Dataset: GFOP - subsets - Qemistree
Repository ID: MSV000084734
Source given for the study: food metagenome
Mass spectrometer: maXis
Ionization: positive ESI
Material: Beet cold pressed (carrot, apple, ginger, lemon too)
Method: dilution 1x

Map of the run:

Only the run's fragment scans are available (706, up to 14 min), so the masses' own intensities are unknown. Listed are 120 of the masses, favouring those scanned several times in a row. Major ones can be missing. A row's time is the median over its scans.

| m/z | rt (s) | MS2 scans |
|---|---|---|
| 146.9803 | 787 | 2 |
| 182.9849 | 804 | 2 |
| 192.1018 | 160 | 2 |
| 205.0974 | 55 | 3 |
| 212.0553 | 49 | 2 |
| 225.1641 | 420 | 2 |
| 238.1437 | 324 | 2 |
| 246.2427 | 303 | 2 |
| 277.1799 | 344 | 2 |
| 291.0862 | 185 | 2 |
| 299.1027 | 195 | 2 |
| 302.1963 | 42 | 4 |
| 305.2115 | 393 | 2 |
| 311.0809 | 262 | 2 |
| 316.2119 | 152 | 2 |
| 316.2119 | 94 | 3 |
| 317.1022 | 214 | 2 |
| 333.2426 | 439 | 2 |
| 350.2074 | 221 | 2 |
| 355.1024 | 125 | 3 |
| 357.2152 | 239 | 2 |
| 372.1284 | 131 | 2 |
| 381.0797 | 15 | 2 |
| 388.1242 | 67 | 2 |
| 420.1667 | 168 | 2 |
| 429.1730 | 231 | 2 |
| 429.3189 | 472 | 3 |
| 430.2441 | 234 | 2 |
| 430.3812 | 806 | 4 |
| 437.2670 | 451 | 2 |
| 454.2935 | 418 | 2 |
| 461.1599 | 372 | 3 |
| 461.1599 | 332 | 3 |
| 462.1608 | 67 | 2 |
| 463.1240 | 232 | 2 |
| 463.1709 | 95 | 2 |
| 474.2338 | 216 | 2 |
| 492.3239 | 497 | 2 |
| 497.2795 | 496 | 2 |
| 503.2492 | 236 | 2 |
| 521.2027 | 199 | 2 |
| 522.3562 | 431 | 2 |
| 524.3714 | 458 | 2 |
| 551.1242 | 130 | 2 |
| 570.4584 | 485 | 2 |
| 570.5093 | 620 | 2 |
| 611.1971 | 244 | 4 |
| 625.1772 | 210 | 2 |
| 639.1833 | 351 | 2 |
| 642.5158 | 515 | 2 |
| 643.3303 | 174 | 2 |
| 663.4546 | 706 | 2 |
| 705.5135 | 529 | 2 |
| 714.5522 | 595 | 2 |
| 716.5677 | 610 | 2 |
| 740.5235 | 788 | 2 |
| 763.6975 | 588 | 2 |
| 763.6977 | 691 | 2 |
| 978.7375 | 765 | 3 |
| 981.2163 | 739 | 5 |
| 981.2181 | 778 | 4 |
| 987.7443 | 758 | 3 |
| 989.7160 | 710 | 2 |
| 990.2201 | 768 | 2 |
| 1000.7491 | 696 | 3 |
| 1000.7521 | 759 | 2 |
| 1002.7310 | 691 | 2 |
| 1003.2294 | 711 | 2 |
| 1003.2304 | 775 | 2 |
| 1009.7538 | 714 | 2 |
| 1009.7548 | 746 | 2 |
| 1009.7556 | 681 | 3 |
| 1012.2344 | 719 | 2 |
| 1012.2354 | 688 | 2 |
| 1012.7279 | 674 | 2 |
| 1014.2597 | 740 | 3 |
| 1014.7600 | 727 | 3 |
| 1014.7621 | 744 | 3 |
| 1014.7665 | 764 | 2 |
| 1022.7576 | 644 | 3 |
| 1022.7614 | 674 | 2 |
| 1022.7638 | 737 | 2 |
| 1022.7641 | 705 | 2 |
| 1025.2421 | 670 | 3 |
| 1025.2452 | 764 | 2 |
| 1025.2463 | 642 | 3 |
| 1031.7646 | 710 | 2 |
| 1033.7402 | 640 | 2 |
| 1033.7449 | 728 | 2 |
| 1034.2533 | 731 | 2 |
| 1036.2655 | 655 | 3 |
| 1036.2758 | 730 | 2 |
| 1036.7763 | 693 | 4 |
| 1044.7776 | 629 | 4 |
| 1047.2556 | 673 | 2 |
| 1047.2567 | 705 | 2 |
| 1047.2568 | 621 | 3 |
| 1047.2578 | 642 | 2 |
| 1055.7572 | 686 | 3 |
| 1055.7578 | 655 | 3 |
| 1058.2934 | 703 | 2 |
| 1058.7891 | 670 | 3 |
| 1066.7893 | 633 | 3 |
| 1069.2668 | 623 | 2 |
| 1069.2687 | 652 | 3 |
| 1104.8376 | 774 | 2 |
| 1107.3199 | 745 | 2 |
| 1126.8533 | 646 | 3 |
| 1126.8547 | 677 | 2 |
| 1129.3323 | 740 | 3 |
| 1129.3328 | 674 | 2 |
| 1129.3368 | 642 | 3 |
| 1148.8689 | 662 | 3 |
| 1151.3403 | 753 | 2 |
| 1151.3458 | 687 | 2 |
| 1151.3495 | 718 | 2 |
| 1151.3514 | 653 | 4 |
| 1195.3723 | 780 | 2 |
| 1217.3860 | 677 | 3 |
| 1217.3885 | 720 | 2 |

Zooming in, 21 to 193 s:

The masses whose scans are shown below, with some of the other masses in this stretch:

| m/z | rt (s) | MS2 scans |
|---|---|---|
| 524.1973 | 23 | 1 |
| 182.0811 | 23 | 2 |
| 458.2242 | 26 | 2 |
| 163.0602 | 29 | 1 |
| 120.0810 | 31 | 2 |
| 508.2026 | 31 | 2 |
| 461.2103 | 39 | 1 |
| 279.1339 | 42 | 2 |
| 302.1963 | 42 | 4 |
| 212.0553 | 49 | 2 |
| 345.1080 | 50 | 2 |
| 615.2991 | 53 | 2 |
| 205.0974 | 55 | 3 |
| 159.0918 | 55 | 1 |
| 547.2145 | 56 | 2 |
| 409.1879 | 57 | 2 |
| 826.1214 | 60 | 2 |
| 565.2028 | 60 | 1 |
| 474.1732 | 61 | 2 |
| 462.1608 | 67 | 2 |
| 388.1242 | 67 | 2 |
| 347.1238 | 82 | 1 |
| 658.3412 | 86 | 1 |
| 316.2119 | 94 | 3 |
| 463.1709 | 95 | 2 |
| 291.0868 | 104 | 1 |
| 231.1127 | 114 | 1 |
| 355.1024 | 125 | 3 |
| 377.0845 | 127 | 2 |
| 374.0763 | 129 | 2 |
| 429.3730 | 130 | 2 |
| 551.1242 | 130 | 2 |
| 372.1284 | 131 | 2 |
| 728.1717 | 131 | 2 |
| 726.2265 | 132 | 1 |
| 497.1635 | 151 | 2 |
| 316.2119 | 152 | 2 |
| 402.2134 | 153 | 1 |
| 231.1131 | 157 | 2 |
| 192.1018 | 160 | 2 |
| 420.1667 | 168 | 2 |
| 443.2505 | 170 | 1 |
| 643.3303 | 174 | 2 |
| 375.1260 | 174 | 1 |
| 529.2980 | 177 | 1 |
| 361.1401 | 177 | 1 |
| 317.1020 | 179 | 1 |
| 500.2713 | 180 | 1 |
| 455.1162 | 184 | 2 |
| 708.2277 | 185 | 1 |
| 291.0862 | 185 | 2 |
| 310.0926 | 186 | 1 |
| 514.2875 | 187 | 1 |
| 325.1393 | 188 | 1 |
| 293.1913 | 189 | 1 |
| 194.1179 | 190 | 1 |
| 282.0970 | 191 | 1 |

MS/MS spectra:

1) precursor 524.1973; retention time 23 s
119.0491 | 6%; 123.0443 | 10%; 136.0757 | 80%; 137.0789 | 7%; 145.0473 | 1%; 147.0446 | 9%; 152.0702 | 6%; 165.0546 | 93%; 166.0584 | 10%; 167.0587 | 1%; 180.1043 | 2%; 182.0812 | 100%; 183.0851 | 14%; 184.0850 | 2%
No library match. No formula scored well. Low-mass fragments fit 136.0757 C8H10NO+, 123.0443 C7H7O2+. Commonly read as 136.0757 (tyrosine immonium), though other structures fit.

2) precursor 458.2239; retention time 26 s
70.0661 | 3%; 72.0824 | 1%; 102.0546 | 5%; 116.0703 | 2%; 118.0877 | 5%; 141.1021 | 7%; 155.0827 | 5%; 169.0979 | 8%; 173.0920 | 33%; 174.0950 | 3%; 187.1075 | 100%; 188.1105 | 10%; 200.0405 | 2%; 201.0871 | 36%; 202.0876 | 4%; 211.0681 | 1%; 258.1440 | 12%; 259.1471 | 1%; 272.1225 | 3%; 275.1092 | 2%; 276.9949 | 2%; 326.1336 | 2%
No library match. No formula scored well. Low-mass fragments fit 173.0920 C7H13N2O3+, 169.0979 C8H13N2O2+, 141.1021 C7H13N2O+, 102.0546 C4H8NO2+.

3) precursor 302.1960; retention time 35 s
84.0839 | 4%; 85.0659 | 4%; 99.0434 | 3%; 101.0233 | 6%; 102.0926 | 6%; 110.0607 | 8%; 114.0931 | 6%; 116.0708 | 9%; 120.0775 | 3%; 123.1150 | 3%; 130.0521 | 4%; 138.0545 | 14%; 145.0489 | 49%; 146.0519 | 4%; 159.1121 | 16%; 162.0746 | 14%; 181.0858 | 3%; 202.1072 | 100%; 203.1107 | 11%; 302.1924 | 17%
[M+H]+ of C15H27NO5, probably CC1(C)CC(O)CC(C)(C)N1CCOC(=O)CCC(=O)O. Confidence 0.70.
Ranked candidates for C15H27NO5 [M+H]+: CC1(C)CC(O)CC(C)(C)N1CCOC(=O)CCC(=O)O 0.70; other 0.30
Peak assignments: m/z 202.1072 C9H16NO4+; m/z 145.0489 C6H9O4+; m/z 138.0545 C7H8NO2+; m/z 116.0708 C5H10NO2+; m/z 110.0607 C6H8NO+; m/z 101.0233 C4H5O3+; m/z 85.0659 C5H9O+

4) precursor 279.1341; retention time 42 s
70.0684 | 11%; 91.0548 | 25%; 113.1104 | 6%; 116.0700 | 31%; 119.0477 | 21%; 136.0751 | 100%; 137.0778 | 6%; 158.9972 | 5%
Likely tyrosyl-proline, NC(Cc1ccc(O)cc1)C(=O)N1CCCC1C(=O)O or a close isomer (C14H18N2O4, [M+H]+). Confidence 0.77. Likely class: Carboxylic acids and derivatives.
Peak assignments: m/z 136.0751 C8H10NO+; m/z 116.0700 C5H10NO2+; m/z 91.0548 C7H7+

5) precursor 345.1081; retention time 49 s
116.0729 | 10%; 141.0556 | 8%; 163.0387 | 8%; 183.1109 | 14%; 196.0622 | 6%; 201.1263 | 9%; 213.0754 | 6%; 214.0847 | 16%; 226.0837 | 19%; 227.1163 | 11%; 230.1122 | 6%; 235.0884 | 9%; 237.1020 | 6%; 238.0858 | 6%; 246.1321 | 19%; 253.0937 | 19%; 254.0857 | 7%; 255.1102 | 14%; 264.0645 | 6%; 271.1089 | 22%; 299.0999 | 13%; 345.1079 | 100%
Best ion formula, uncertain: C17H17N2O6+.

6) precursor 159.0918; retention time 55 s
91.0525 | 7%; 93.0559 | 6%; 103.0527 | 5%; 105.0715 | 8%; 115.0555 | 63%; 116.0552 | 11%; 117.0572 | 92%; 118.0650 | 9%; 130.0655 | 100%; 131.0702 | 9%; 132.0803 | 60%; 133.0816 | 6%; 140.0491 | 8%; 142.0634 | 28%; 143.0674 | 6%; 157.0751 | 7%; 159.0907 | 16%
Best ion formula, uncertain: C10H11N2+. The call may need more than this one scan. Confidence 0.76.
Ranked candidates for C10H10N2 [M+H]+: 1,2,3,4-tetrahydropyrrolo[2,3-b]indole, c1ccc2c3c([nH]c2c1)NCC3 0.28; 3-(aziridin-2-yl)-1H-indole, c1ccc2c(C3CN3)c[nH]c2c1 0.07; 2-(1H-indol-3-yl)ethanimine, N=CCc1c[nH]c2ccccc12 0.05; other 0.60
Peak assignments: m/z 159.0907 precursor; m/z 132.0803 C9H10N+ (loss of HCN); m/z 130.0655 C9H8N+ (loss of CH3N); m/z 118.0650 C8H8N+ (loss of C2H3N); m/z 117.0572 C8H7N+•

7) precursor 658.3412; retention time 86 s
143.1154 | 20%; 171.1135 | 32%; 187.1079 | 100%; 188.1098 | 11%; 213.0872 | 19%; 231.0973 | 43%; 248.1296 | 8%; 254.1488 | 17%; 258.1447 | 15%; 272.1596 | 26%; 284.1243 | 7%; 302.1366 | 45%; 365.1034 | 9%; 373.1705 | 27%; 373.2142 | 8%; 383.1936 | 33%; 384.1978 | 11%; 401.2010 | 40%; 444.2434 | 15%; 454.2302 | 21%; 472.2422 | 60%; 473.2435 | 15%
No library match. No formula scored well. Low-mass fragments fit 171.1135 C8H15N2O2+.

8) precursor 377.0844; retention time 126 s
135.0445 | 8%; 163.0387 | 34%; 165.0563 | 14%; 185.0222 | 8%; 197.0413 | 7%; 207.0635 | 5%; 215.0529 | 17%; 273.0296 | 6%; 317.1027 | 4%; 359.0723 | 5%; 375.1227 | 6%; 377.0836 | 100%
[M+Na]+ of C16H18O9: Chlorogenic Acid, O=C(C=Cc1ccc(O)c(O)c1)OC1CC(O)(C(=O)O)CC(O)C1O, or an isomer much like it. Confidence 0.94.
Ranked candidates for C16H18O9 [M+Na]+: Chlorogenic Acid, O=C(C=Cc1ccc(O)c(O)c1)OC1CC(O)(C(=O)O)CC(O)C1O 0.41; Cryptochlorogenic acid, O=C(C=Cc1ccc(O)c(O)c1)OC1C(O)CC(O)(C(=O)O)CC1O 0.13; 1-Caffeoylquinic acid, O=C(C=Cc1ccc(O)c(O)c1)OC1(C(=O)O)CC(O)C(O)C(O)C1 0.05; other 0.41
Peak assignments: m/z 377.0836 precursor; m/z 215.0529 C7H12NaO6+; m/z 207.0635 C9H12NaO4+; m/z 197.0413 C7H10NaO5+; m/z 163.0387 C9H7O3+; m/z 135.0445 C8H7O2+

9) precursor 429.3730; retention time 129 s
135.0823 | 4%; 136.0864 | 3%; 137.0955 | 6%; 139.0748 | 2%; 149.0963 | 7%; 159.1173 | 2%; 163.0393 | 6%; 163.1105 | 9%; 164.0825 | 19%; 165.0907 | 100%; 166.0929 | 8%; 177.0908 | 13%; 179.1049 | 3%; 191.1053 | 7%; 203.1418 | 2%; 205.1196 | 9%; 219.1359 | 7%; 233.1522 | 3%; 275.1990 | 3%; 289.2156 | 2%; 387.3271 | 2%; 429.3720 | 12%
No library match. Ranked ion formulas (unconfirmed): C29H49O2+, score 0.54. If C29H49O2+: fragment formulas: 177.0908 C11H13O2+, 165.0907 C10H13O2+, 149.0963 C10H13O+, 137.0955 C9H13O+.

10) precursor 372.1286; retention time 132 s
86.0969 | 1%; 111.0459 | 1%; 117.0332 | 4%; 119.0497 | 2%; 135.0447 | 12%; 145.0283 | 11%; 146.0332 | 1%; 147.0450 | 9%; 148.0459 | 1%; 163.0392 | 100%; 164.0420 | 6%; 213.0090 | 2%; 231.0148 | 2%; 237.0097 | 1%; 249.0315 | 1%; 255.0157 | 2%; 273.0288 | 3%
Comes out with scan 8, and the two masses fit one molecule, C16H18O9, as [M+Na]+ there and [M+NH4]+ here. So this ion is probably C16H22NO9+.
Peak assignments: m/z 163.0392 C9H7O3+; m/z 147.0450 C9H7O2+; m/z 145.0283 C9H5O2+; m/z 135.0447 C8H7O2+; m/z 117.0332 C8H5O+

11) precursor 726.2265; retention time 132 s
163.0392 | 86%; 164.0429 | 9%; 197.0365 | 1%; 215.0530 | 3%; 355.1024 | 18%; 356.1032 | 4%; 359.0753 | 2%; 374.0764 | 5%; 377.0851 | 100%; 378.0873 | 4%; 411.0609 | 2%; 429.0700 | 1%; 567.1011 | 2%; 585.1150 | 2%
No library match. Ranked ion formulas (unconfirmed): C36H37N3NaO12+, score 0.24.

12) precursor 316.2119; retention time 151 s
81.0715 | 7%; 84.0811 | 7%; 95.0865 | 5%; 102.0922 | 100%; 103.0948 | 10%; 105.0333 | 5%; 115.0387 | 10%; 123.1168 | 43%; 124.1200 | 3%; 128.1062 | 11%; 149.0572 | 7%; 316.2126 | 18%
Ion C16H30NO5+, likely [M+H]+ of C16H29NO5; structure open. Confidence 0.91. Likely class: Fatty Acyls.
Ranked candidates for C16H29NO5 [M+H]+: COC(=O)CCC(=O)OCCN1C(C)(C)CC(O)CC1(C)C 0.11; CC1(C)CC(OC(=O)CCCC(=O)O)CC(C)(C)N1CCO (in silico) 0.03; COC(=O)CCC(=O)OC1CC(C)(C)N(CCO)C(C)(C)C1 (in silico) 0.03; other 0.83
Peak assignments: m/z 316.2126 precursor; m/z 128.1062 C7H14NO+; m/z 123.1168 C9H15+; m/z 115.0387 C5H7O3+; m/z 105.0333 C7H5O+; m/z 102.0922 C5H12NO+; m/z 95.0865 C7H11+; m/z 84.0811 C5H10N+

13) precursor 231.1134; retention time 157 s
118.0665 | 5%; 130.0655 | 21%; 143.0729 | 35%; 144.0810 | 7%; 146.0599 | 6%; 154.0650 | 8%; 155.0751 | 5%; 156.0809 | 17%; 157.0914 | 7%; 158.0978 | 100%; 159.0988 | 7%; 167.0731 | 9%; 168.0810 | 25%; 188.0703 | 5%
Putatively Tetrahydroharman-3-carboxylic acid (C13H14N2O2, [M+H]+): CC1NC(C(=O)O)Cc2c1[nH]c1ccccc21. Belongs to Alkaloids and derivatives > Harmala alkaloids.
Peak assignments: m/z 188.0703 C11H10NO2+ (loss of C2H5N); m/z 168.0810 C12H10N+ (loss of CH5NO2); m/z 156.0809 C11H10N+ (loss of C2H5NO2); m/z 154.0650 C11H8N+ (loss of C2H7NO2); m/z 146.0599 C9H8NO+ (loss of C4H7NO); m/z 144.0810 C10H10N+ (loss of C3H5NO2); m/z 143.0729 C10H9N+•; m/z 130.0655 C9H8N+ indolylmethyl (quinolinium)

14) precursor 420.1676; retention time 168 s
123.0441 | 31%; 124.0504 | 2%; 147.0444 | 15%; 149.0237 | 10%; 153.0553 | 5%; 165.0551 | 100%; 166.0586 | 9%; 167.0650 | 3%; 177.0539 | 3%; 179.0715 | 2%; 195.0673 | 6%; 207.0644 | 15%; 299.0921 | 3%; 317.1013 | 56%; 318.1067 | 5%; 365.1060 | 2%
Ion formula C21H26NO8+; adduct and structure open. Confidence 0.91.
Peak assignments: m/z 317.1013 C17H17O6+; m/z 207.0644 C11H11O4+; m/z 165.0551 C9H9O3+; m/z 153.0553 C8H9O3+; m/z 149.0237 C8H5O3+; m/z 147.0444 C9H7O2+; m/z 123.0441 C7H7O2+

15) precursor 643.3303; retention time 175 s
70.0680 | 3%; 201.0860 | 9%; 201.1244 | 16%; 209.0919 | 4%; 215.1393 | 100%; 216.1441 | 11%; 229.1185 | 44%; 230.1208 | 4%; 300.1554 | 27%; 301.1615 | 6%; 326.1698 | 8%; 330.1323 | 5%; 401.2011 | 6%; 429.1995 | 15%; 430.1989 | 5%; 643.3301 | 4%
Ion C28H47N6O11+, likely [M+H]+ of C28H46N6O11; structure open. Confidence 0.98.
Peak assignments: m/z 643.3301 precursor; m/z 429.1995 C18H29N4O8+; m/z 401.2011 C16H33O11+; m/z 300.1554 C13H22N3O5+; m/z 229.1185 C10H17N2O4+; m/z 215.1393 C10H19N2O3+; m/z 209.0919 C10H13N2O3+; m/z 201.1244 C9H17N2O3+

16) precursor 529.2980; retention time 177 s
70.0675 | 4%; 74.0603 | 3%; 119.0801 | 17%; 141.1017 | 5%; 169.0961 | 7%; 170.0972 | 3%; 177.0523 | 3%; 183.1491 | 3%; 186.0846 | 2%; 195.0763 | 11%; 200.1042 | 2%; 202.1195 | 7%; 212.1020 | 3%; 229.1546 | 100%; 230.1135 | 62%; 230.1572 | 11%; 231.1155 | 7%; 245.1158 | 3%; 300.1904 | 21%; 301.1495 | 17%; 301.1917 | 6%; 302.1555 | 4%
Best ion formula, uncertain: C23H41N6O8+. The call may need more than this one scan. Confidence 0.53.
Peak assignments: m/z 300.1904 C12H24N6O3+•; m/z 230.1135 C9H16N3O4+; m/z 229.1546 C11H21N2O3+; m/z 202.1195 C8H16N3O3+; m/z 195.0763 C9H11N2O3+; m/z 141.1017 C7H13N2O+

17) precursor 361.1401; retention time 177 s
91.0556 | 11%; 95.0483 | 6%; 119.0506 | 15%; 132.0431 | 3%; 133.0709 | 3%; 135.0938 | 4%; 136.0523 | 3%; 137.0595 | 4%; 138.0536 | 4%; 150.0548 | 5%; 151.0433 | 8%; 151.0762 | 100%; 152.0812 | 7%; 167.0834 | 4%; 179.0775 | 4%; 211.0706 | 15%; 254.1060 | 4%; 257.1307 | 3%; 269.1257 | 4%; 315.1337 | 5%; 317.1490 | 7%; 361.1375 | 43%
Ion C18H21N2O6+, likely [M+H]+ of C18H20N2O6; structure open. Confidence 0.87. Likely class: Phenols.
Ranked candidates for C18H20N2O6 [M+H]+: betaxanthin, COc1cc(CCNC=CC2=CC(C(=O)O)=NC(C(=O)O)C2)ccc1O 0.48; other 0.52
Peak assignments: m/z 361.1375 precursor; m/z 317.1490 C17H21N2O4+ (loss of CO2); m/z 315.1337 C17H19N2O4+ (loss of CH2O2); m/z 211.0706 C9H11N2O4+; m/z 151.0762 C9H11O2+; m/z 150.0548 C8H8NO2+; m/z 95.0483 C6H7O+

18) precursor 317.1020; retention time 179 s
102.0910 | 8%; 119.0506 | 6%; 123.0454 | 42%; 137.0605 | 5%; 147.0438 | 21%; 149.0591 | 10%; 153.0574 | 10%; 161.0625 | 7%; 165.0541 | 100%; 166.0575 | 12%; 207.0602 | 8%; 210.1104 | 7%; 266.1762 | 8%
Best ion formula, uncertain: C17H17O6+. The call may need more than this one scan. Confidence 0.77.
Peak assignments: m/z 165.0541 C9H9O3+; m/z 149.0591 C9H9O2+; m/z 147.0438 C9H7O2+; m/z 137.0605 C8H9O2+

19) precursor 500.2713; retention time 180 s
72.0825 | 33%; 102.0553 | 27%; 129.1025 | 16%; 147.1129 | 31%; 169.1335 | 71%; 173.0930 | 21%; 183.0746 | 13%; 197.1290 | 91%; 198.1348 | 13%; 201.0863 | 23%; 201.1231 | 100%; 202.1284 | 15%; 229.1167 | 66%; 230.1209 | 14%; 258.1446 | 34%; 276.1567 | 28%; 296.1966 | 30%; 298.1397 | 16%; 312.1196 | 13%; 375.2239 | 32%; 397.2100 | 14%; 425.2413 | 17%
Ion C22H38N5O8+, likely [M+H]+ of C22H37N5O8; structure open. Confidence 0.83.
Ranked candidates for C22H37N5O8 [M+H]+: CC(C)C(NC(=O)C(CCC(=O)O)NC(=O)C(NC(=O)C1CCCN1)C(C)C)C(=O)NCC(=O)O (in silico) 0.05; CC(C)C(NC(=O)C1CCCN1)C(=O)NC(C(=O)NC(CCC(=O)O)C(=O)NCC(=O)O)C(C)C (in silico) 0.05; other 0.90
Peak assignments: m/z 375.2239 C16H31N4O6+; m/z 312.1196 C13H18N3O6+; m/z 298.1397 C13H20N3O5+; m/z 296.1966 C15H26N3O3+; m/z 258.1446 C11H20N3O4+; m/z 229.1167 C8H15N5O3+•; m/z 201.1231 C9H17N2O3+; m/z 197.1290 C10H17N2O2+; m/z 173.0930 C7H13N2O3+; m/z 169.1335 C9H17N2O+; m/z 147.1129 C6H15N2O2+; m/z 129.1025 C6H13N2O+; m/z 102.0553 C4H8NO2+

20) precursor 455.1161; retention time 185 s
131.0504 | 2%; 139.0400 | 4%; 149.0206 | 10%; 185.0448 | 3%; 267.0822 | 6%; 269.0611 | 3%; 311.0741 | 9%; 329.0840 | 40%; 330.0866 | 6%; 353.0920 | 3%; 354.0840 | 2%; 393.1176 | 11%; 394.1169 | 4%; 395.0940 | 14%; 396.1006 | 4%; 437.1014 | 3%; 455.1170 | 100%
Licoagroside B, C18H24O12, [M+Na]+, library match (level 2). SMILES Cc1occc(=O)c1OC1OC(COC(=O)CC(C)(O)CC(=O)O)C(O)C(O)C1O Stereochemistry is not determined. Belongs to Lipids and lipid-like molecules / Saccharolipids.
Peak assignments: m/z 455.1170 precursor; m/z 395.0940 C16H20NaO10+ (loss of C2H4O2); m/z 329.0840 C12H18NaO9+; m/z 311.0741 C12H16NaO8+; m/z 185.0448 C8H9O5+; m/z 149.0206 C6H6NaO3+

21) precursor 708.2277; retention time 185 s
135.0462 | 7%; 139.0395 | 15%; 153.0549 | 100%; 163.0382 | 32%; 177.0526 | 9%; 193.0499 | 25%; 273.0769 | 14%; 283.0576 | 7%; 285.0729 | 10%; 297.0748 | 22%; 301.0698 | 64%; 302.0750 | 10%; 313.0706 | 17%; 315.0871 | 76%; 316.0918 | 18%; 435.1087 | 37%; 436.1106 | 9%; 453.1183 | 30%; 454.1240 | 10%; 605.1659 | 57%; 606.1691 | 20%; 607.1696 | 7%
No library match. No formula scored well. Low-mass fragments fit 153.0549 C8H9O3+, 139.0395 C7H7O3+.

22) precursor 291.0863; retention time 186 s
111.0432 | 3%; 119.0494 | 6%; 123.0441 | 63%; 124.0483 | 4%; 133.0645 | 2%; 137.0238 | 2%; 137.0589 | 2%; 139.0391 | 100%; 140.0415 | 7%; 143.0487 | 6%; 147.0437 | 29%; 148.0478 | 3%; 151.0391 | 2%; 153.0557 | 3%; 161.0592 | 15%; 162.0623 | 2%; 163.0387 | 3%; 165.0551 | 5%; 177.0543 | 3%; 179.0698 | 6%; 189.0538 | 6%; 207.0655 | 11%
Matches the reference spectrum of epicatechin. Formula C15H14O6, ion [M+H]+, structure c1c(O)cc2c(c1O)CC(O)C(c1ccc(O)c(O)c1)O2. Alternative with the same formula: 3`,4,4`,5,7-Pentahydroxyflavan (Oc1cc(O)c2c(c1)OC(c1ccc(O)c(O)c1)CC2O). Class: Phenylpropanoids and polyketides > Flavonoids.
Peak assignments: m/z 207.0655 C11H11O4+ (loss of C4H4O2); m/z 179.0698 C10H11O3+; m/z 177.0543 C10H9O3+; m/z 165.0551 C9H9O3+; m/z 163.0387 C9H7O3+; m/z 161.0592 C10H9O2+; m/z 153.0557 C8H9O3+; m/z 151.0391 C8H7O3+; m/z 147.0437 C9H7O2+; m/z 143.0487 C10H7O+; m/z 139.0391 C7H7O3+; m/z 137.0238 C7H5O3+; m/z 133.0645 C9H9O+; m/z 123.0441 C7H7O2+; m/z 119.0494 C8H7O+; m/z 111.0432 C6H7O2+

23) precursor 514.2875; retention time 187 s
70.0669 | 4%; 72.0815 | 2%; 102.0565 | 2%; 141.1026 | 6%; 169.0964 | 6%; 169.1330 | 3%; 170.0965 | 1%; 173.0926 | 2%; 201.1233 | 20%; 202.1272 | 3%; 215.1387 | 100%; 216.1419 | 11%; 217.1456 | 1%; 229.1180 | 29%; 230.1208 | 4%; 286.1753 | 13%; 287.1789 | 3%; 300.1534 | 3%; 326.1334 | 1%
Best ion formula, uncertain: C23H40N5O8+. Confidence 0.76.
Ranked candidates for C23H39N5O8 [M+H]+: CC(C)CC(NC(=O)C(N)CC(=O)O)C(=O)NC(C)C(=O)N1CCCC1C(=O)NC(C(=O)O)C(C)C (in silico) 0.11; other 0.89
Peak assignments: m/z 229.1180 C10H17N2O4+; m/z 215.1387 C10H19N2O3+; m/z 201.1233 C9H17N2O3+; m/z 141.1026 C7H13N2O+

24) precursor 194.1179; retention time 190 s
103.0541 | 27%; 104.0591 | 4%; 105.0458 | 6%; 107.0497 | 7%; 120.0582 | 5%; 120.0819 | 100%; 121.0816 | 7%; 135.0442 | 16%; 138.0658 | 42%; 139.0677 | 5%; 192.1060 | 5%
Best ion formula, uncertain: C11H16NO2+. The call may need more than this one scan.

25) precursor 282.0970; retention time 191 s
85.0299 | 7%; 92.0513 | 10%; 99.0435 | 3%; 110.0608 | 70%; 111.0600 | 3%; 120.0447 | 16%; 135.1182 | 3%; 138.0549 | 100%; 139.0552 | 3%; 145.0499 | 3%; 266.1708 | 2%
Best ion formula, uncertain: C13H16NO6+. Confidence 0.70.
Peak assignments: m/z 138.0549 C7H8NO2+; m/z 120.0447 C7H6NO+; m/z 110.0608 C6H8NO+

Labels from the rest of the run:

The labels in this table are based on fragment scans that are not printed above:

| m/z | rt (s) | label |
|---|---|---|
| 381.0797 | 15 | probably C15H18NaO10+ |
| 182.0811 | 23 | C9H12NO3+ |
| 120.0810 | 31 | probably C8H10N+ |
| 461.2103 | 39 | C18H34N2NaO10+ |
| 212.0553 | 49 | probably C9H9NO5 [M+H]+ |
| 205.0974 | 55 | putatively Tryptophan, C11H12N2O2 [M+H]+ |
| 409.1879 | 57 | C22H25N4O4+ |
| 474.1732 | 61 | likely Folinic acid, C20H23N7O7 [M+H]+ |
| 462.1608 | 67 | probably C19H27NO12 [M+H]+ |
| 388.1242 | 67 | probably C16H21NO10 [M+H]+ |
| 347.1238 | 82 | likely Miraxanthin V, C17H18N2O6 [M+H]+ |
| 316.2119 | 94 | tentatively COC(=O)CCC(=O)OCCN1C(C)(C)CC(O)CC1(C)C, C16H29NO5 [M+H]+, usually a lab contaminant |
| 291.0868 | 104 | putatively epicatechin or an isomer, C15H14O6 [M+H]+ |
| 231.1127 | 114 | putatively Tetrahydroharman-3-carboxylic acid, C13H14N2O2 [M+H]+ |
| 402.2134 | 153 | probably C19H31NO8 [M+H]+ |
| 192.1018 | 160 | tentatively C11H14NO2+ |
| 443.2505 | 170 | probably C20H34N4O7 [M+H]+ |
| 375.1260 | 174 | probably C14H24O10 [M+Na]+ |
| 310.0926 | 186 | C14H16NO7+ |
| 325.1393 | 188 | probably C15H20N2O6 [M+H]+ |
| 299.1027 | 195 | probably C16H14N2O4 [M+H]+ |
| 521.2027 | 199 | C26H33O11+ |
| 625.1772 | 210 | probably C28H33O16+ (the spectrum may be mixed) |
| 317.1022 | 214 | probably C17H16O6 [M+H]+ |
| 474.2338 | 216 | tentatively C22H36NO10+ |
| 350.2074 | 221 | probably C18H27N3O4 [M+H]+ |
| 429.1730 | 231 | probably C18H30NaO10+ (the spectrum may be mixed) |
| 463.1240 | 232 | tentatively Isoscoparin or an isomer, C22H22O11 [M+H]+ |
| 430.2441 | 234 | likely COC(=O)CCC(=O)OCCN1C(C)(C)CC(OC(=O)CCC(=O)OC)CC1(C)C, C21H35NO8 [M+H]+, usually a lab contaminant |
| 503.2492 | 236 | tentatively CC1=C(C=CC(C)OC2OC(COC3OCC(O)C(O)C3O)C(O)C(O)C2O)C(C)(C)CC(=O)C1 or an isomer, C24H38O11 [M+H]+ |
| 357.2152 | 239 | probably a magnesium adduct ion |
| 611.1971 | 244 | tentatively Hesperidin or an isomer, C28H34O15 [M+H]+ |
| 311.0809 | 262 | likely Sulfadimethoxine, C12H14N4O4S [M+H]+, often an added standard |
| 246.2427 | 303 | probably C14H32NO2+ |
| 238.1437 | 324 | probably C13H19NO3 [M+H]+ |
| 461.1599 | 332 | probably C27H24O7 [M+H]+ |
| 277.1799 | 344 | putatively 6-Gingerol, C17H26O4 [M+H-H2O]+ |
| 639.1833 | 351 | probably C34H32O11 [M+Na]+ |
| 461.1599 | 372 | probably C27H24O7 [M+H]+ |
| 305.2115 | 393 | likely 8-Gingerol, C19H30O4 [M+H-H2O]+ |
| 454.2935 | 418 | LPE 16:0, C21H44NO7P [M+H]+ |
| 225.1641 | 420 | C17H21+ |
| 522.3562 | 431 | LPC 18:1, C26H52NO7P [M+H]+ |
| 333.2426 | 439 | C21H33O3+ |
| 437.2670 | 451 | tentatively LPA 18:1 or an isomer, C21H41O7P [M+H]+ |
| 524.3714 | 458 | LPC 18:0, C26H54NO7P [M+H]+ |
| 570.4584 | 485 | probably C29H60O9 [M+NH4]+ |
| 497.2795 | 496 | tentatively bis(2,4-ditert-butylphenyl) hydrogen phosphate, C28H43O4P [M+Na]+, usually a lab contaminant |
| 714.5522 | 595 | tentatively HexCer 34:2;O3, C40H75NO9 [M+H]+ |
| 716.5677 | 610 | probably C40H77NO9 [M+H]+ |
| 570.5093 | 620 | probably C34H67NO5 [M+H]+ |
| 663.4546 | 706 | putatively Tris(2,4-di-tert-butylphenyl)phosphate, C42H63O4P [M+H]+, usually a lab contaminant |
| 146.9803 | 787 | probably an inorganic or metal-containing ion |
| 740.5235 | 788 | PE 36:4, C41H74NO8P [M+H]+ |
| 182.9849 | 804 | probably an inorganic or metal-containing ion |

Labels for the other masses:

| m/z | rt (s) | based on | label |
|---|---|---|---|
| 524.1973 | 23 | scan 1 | not assigned |
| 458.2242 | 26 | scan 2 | not assigned |
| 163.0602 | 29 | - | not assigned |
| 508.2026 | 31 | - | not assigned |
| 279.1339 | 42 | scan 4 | likely tyrosyl-proline or an isomer, C14H18N2O4 [M+H]+ |
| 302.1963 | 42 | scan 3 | likely CC1(C)CC(O)CC(C)(C)N1CCOC(=O)CCC(=O)O, C15H27NO5 [M+H]+, usually a lab contaminant |
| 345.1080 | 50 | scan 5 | tentatively C17H17N2O6+ |
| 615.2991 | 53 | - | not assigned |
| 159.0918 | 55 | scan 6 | tentatively C10H11N2+ |
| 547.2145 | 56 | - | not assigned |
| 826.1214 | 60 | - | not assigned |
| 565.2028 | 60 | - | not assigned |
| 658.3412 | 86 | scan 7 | not assigned |
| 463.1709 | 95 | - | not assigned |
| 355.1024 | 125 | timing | probably [M+H]+ of the molecule that gives 377.0845 (Chlorogenic Acid or an isomer) |
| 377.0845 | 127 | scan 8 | Chlorogenic Acid or an isomer, C16H18O9 [M+Na]+ |
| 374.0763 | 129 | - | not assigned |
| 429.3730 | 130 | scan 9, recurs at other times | not assigned (perhaps background, or a peak's tail) |
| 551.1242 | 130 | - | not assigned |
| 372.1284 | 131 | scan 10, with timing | probably [M+NH4]+ of the molecule that gives 377.0845 (Chlorogenic Acid or an isomer) |
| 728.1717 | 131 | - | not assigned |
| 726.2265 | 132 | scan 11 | not assigned |
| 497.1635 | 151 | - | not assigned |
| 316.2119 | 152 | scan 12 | probably C16H29NO5 [M+H]+ |
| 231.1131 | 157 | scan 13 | putatively Tetrahydroharman-3-carboxylic acid, C13H14N2O2 [M+H]+ |
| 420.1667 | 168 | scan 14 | C21H26NO8+ |
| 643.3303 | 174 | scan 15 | probably C28H46N6O11 [M+H]+ |
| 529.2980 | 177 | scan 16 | tentatively C23H41N6O8+ |
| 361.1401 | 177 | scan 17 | probably C18H20N2O6 [M+H]+ |
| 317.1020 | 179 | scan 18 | tentatively C17H17O6+ |
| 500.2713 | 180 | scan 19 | probably C22H37N5O8 [M+H]+ |
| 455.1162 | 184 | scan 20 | putatively Licoagroside B or an isomer, C18H24O12 [M+Na]+ |
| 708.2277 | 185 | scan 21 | not assigned |
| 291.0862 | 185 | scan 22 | putatively epicatechin or an isomer, C15H14O6 [M+H]+ |
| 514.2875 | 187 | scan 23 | tentatively C23H40N5O8+ |
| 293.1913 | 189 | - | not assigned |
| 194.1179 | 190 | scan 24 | tentatively C11H16NO2+ |
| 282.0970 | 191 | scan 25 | tentatively C13H16NO6+ |
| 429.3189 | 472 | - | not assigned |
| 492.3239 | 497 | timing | probably [M+NH4]+ of the molecule that gives 497.2795 (C28H43O4P), usually a lab contaminant |
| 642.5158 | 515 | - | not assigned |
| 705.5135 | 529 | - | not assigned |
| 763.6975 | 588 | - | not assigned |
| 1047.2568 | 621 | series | likely a PEG-type polymer or detergent, one of a series with steps of C2H4O |
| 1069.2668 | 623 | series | likely a PEG-type polymer or detergent, one of a series with steps of C2H4O |
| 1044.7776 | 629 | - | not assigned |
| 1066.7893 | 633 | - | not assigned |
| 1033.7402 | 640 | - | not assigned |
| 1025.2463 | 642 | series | likely a PEG-type polymer or detergent, one of a series with steps of C2H4O |
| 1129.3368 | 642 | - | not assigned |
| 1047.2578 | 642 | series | likely a PEG-type polymer or detergent, one of a series with steps of C2H4O |
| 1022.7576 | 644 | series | likely a PEG-type polymer or detergent, one of a series with steps of C2H4O |
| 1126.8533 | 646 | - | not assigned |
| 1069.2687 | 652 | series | likely a PEG-type polymer or detergent, one of a series with steps of C2H4O |
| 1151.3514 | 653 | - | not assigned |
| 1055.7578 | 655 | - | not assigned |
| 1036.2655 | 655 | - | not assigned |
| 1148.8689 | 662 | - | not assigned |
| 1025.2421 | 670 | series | likely a PEG-type polymer or detergent, one of a series with steps of C2H4O |
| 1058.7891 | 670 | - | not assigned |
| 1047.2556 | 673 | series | likely a PEG-type polymer or detergent, one of a series with steps of C2H4O |
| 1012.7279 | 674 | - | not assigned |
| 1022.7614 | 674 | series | likely a PEG-type polymer or detergent, one of a series with steps of C2H4O |
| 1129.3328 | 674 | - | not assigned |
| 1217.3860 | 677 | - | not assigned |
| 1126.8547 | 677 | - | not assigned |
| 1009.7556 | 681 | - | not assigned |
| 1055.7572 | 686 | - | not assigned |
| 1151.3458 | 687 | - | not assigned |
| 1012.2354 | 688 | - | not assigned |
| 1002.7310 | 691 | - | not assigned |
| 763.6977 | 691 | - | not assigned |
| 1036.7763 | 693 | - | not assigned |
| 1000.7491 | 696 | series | likely a PEG-type polymer or detergent, one of a series with steps of C2H4O |
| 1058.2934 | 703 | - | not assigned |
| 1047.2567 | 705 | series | likely a PEG-type polymer or detergent, one of a series with steps of C2H4O |
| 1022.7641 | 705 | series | likely a PEG-type polymer or detergent, one of a series with steps of C2H4O |
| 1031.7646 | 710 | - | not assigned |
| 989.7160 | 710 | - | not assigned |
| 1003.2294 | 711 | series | likely a PEG-type polymer or detergent, one of a series with steps of C2H4O |
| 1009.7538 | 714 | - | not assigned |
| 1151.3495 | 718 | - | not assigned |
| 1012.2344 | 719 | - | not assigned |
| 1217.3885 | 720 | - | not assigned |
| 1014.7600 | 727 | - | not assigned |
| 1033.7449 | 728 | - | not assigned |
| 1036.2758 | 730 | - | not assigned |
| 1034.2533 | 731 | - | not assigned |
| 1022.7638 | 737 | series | likely a PEG-type polymer or detergent, one of a series with steps of C2H4O |
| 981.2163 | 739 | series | likely a PEG-type polymer or detergent, one of a series with steps of C2H4O |
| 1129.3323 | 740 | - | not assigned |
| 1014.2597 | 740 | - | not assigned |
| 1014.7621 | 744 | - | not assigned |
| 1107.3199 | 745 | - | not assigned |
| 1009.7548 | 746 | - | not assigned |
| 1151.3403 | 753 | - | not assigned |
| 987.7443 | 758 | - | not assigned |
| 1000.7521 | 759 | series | likely a PEG-type polymer or detergent, one of a series with steps of C2H4O |
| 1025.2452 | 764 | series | likely a PEG-type polymer or detergent, one of a series with steps of C2H4O |
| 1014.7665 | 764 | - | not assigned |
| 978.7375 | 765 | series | likely a PEG-type polymer or detergent, one of a series with steps of C2H4O |
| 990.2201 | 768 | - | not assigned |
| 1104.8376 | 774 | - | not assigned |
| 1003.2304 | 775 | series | likely a PEG-type polymer or detergent, one of a series with steps of C2H4O |
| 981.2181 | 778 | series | likely a PEG-type polymer or detergent, one of a series with steps of C2H4O |
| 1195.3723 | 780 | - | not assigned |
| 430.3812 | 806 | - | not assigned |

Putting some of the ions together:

- At 127 s, 3 masses probably come from one molecule, Chlorogenic Acid or an isomer (C16H18O9): 377.0845 [M+Na]+, 355.1024 [M+H]+ and 372.1284 [M+NH4]+.
- At 496 s, 2 masses probably come from one molecule, tentatively bis(2,4-ditert-butylphenyl) hydrogen phosphate (C28H43O4P), usually a lab contaminant: 497.2795 [M+Na]+ and 492.3239 [M+NH4]+.